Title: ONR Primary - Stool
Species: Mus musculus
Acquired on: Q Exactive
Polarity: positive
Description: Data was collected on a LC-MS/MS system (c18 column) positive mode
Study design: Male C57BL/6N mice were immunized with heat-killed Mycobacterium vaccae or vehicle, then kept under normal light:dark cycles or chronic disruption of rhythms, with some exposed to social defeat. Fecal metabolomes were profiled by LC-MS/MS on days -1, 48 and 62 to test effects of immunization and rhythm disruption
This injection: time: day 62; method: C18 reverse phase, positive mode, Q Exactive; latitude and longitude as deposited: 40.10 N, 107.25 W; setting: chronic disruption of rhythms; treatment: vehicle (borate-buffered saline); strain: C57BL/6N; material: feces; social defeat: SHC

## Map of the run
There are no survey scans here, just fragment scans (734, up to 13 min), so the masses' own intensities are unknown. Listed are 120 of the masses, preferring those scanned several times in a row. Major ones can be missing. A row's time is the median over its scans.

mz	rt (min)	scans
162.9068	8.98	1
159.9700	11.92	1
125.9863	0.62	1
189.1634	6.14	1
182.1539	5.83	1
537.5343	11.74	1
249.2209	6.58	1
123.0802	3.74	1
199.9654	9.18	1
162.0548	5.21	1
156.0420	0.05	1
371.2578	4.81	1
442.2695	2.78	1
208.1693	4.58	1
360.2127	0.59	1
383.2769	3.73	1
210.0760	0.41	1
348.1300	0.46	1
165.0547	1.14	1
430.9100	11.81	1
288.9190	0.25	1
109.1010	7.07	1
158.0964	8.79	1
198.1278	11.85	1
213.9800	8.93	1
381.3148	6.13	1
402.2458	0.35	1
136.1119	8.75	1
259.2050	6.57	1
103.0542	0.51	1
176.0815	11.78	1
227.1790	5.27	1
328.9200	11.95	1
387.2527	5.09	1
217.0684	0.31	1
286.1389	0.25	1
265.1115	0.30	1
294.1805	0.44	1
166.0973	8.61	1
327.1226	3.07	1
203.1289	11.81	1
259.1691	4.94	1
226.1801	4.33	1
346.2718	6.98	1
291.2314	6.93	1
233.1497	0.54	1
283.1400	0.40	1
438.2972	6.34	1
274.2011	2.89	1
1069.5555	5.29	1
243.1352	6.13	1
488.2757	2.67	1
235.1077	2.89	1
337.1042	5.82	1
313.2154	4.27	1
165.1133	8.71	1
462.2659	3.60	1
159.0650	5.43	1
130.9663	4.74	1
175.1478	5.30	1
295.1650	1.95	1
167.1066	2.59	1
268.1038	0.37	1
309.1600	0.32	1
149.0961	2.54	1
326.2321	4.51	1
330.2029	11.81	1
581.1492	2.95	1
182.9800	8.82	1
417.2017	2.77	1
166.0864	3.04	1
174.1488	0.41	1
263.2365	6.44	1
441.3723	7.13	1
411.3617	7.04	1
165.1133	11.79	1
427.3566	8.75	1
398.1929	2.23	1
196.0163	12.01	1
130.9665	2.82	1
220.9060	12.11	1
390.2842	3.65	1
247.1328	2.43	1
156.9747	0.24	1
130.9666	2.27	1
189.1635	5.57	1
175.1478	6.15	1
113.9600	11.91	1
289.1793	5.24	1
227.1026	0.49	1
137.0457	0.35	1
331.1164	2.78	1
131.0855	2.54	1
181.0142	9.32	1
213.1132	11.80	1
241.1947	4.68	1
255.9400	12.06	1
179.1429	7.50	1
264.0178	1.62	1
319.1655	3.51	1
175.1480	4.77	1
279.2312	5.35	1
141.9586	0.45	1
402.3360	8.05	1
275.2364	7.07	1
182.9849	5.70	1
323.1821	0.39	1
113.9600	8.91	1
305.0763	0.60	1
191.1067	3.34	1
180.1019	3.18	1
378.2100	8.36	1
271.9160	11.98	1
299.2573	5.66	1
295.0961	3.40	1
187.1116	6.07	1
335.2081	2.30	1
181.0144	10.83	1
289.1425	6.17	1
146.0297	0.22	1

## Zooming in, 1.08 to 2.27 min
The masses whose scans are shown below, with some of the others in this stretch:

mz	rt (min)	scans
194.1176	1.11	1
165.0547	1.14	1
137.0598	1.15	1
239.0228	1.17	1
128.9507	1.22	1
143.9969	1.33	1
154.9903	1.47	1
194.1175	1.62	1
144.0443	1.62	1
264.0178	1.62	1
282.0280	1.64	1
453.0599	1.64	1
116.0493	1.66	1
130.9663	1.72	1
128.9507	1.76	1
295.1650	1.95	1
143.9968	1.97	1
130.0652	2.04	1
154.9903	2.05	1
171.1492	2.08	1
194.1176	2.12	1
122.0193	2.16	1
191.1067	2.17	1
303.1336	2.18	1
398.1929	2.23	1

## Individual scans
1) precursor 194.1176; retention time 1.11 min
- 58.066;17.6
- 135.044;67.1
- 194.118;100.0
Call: [M]+ of C11H16NO2; a weak lead is (4-carboxyphenyl)methyl-trimethylazanium, C[N+](C)(C)Cc1ccc(C(=O)O)cc1 or something close to it.
Ranked candidates for C11H16NO2 [M]+:
- (4-carboxyphenyl)methyl-trimethylazanium, C[N+](C)(C)Cc1ccc(C(=O)O)cc1: 29%
- (3-carboxyphenyl)methyl-trimethylazanium, C[N+](C)(C)Cc1cccc(C(=O)O)c1: 3%
- not listed: 68%

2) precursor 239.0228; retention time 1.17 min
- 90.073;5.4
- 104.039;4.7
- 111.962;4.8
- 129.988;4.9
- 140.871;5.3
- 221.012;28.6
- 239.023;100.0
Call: Formula candidates: C7H13O5P2+, score 0.25; C8H7N4O3S+, score 0.22. Precursor loses H2O to 221.012.

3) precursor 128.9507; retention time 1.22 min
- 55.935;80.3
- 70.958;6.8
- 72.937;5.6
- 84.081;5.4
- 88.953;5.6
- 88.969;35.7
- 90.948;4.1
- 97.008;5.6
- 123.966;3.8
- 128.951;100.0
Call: Reads as inorganic or metal-containing ion.

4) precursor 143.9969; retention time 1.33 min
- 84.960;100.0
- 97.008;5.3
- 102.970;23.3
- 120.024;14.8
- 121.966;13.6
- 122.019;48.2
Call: Reads as inorganic or metal-containing ion. A better scan would help confirm this.

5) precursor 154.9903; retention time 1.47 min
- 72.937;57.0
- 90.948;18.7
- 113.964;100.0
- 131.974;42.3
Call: Reads as inorganic or metal-containing ion.

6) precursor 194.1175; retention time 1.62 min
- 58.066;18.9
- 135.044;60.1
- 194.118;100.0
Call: C11H16NO2+; most likely C11H15NO2 as [M+H]+. No structure assigned.
Ranked candidates for C11H15NO2 [M+H]+:
- 1,3-Benzodioxolylbutanamine, CCC(N)Cc1ccc2c(c1)OCO2: 18%
- 3-[[ethyl(methyl)amino]methyl]benzoic acid, CCN(C)Cc1cccc(C(=O)O)c1: 6%
- CNC(C)Cc1cccc(C(=O)O)c1 (in silico): 3%
- not listed: 73%

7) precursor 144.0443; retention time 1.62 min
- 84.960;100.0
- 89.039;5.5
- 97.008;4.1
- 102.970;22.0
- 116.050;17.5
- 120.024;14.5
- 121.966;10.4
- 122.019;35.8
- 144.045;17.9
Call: Best ion formula, uncertain: C9H6NO+. A better scan would help confirm this. Some main peaks are unassigned, so the spectrum may be mixed.

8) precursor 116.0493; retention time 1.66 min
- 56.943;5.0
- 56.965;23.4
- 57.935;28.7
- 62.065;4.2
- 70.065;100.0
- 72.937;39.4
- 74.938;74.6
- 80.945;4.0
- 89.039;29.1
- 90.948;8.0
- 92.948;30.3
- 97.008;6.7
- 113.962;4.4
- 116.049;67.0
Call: Best ion formula, uncertain: C8H6N+. This ion alone may not settle the call. Some main peaks are unassigned, so the spectrum may be mixed.

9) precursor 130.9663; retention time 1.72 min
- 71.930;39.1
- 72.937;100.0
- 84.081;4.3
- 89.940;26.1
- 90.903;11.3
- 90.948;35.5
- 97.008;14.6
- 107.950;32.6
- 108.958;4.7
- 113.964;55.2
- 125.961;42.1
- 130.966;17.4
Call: Reads as inorganic or metal-containing ion.

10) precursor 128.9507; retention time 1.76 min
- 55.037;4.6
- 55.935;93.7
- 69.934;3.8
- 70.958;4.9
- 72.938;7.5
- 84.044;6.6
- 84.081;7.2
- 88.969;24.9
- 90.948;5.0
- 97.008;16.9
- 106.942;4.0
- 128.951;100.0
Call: Reads as inorganic or metal-containing ion.

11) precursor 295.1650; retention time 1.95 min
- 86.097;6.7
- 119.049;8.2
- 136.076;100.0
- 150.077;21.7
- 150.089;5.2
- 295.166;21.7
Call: Likely H-Tyr-Ile-OH, CCC(C)C(NC(=O)C(N)Cc1ccc(O)cc1)C(=O)O or a close isomer (C15H22N2O4, [M+H]+). Likely class: Carboxylic acids and derivatives.
Ranked candidates for C15H22N2O4 [M+H]+:
- H-Tyr-Ile-OH, CCC(C)C(NC(=O)C(N)Cc1ccc(O)cc1)C(=O)O: 10%
- H-Tyr-Leu-OH, CC(C)CC(NC(=O)C(N)Cc1ccc(O)cc1)C(=O)O: 7%
- CCC(C)C(NC(=O)C(N)Cc1ccccc1O)C(=O)O (in silico): 5%
- CCCCC(NC(=O)C(N)Cc1ccc(O)cc1)C(=O)O: 4%
- not listed: 74%

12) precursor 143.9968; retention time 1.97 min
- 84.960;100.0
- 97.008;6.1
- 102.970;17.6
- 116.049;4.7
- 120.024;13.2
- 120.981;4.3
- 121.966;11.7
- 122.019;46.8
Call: Reads as inorganic or metal-containing ion. A better scan would help confirm this.

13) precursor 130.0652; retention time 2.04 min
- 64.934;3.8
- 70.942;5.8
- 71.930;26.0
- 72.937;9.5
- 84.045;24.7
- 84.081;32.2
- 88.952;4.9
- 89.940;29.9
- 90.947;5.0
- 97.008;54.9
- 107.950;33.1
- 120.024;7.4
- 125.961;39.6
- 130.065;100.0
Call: Best ion formula, uncertain: C9H8N+. May be an in-source fragment. Some main peaks are unassigned, so the spectrum may be mixed.

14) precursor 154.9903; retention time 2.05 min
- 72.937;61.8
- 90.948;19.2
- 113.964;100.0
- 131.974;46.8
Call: Reads as inorganic or metal-containing ion.

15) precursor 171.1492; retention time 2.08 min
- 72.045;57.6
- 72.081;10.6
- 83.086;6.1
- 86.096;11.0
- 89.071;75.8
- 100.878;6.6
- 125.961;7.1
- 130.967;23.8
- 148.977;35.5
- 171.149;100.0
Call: [M+H]+ of C9H18N2O; a weak lead is 3-Cyclohexyl-1,1-dimethylurea, CN(C)C(=O)NC1CCCCC1 or something close to it.
Ranked candidates for C9H18N2O [M+H]+:
- 3-Cyclohexyl-1,1-dimethylurea, CN(C)C(=O)NC1CCCCC1: 45%
- not listed: 55%

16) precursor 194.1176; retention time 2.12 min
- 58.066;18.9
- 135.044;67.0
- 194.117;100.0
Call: Tentatively (4-carboxyphenyl)methyl-trimethylazanium, C[N+](C)(C)Cc1ccc(C(=O)O)cc1 (C11H16NO2, [M]+).
Ranked candidates for C11H16NO2 [M]+:
- (4-carboxyphenyl)methyl-trimethylazanium, C[N+](C)(C)Cc1ccc(C(=O)O)cc1: 58%
- (3-carboxyphenyl)methyl-trimethylazanium, C[N+](C)(C)Cc1cccc(C(=O)O)c1: 6%
- not listed: 36%

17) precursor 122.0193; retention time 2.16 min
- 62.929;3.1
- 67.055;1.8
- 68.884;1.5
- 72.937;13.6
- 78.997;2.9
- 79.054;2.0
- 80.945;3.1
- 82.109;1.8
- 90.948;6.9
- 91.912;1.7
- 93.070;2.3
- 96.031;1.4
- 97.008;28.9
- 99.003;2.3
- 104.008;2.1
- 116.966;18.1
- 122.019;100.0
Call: No confident match or formula.

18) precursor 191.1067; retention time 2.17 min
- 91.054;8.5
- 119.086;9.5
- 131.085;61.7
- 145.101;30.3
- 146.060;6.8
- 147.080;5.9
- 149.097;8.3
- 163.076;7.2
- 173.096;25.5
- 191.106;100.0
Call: Composition C12H15O2+; not identified further.

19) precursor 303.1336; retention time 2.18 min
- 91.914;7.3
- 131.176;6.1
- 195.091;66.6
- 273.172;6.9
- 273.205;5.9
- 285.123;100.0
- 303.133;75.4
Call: Tentatively Aspergillspin B, OCC(O)C(O)CC(O)c1nccc2c1[nH]c1ccccc12 (C16H18N2O4, [M+H]+).
Ranked candidates for C16H18N2O4 [M+H]+:
- Aspergillspin B, OCC(O)C(O)CC(O)c1nccc2c1[nH]c1ccccc12: 50%
- not listed: 50%

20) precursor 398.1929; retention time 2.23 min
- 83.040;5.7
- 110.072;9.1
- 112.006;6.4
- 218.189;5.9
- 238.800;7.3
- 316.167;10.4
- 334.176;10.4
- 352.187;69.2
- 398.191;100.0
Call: Best ion formula, uncertain: C18H28N3O7+.

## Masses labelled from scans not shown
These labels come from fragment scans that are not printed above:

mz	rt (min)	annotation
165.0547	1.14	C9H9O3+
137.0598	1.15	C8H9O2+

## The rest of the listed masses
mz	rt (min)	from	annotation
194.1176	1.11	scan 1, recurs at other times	tentatively (4-carboxyphenyl)methyl-trimethylazanium or an isomer, C11H16NO2 [M]+, usually a lab contaminant (perhaps background, or a peak's tail)
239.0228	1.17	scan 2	unassigned
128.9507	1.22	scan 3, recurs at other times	probably an inorganic or metal-containing ion (perhaps background, or a peak's tail)
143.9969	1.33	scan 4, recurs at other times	probably an inorganic or metal-containing ion (perhaps background, or a peak's tail)
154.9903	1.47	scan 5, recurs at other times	probably an inorganic or metal-containing ion (perhaps background, or a peak's tail)
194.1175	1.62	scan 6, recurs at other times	probably C11H15NO2 [M+H]+ (perhaps background, or a peak's tail)
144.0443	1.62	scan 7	tentatively C9H6NO+ (the spectrum may be mixed)
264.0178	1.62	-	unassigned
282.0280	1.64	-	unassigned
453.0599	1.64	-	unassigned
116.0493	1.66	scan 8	tentatively C8H6N+ (the spectrum may be mixed)
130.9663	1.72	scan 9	probably an inorganic or metal-containing ion
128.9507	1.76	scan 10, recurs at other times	probably an inorganic or metal-containing ion (perhaps background, or a peak's tail)
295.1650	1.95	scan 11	likely H-Tyr-Ile-OH or an isomer, C15H22N2O4 [M+H]+
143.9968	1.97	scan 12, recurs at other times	probably an inorganic or metal-containing ion (perhaps background, or a peak's tail)
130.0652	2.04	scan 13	tentatively C9H8N+ (the spectrum may be mixed)
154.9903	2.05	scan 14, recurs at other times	probably an inorganic or metal-containing ion (perhaps background, or a peak's tail)
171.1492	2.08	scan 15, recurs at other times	tentatively 3-Cyclohexyl-1,1-dimethylurea or an isomer, C9H18N2O [M+H]+ (perhaps background, or a peak's tail)
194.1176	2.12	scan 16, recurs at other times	tentatively (4-carboxyphenyl)methyl-trimethylazanium, C11H16NO2 [M]+, usually a lab contaminant (perhaps background, or a peak's tail)
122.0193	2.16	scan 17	unassigned
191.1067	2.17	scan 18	C12H15O2+
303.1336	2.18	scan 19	tentatively Aspergillspin B, C16H18N2O4 [M+H]+
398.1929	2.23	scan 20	tentatively C18H28N3O7+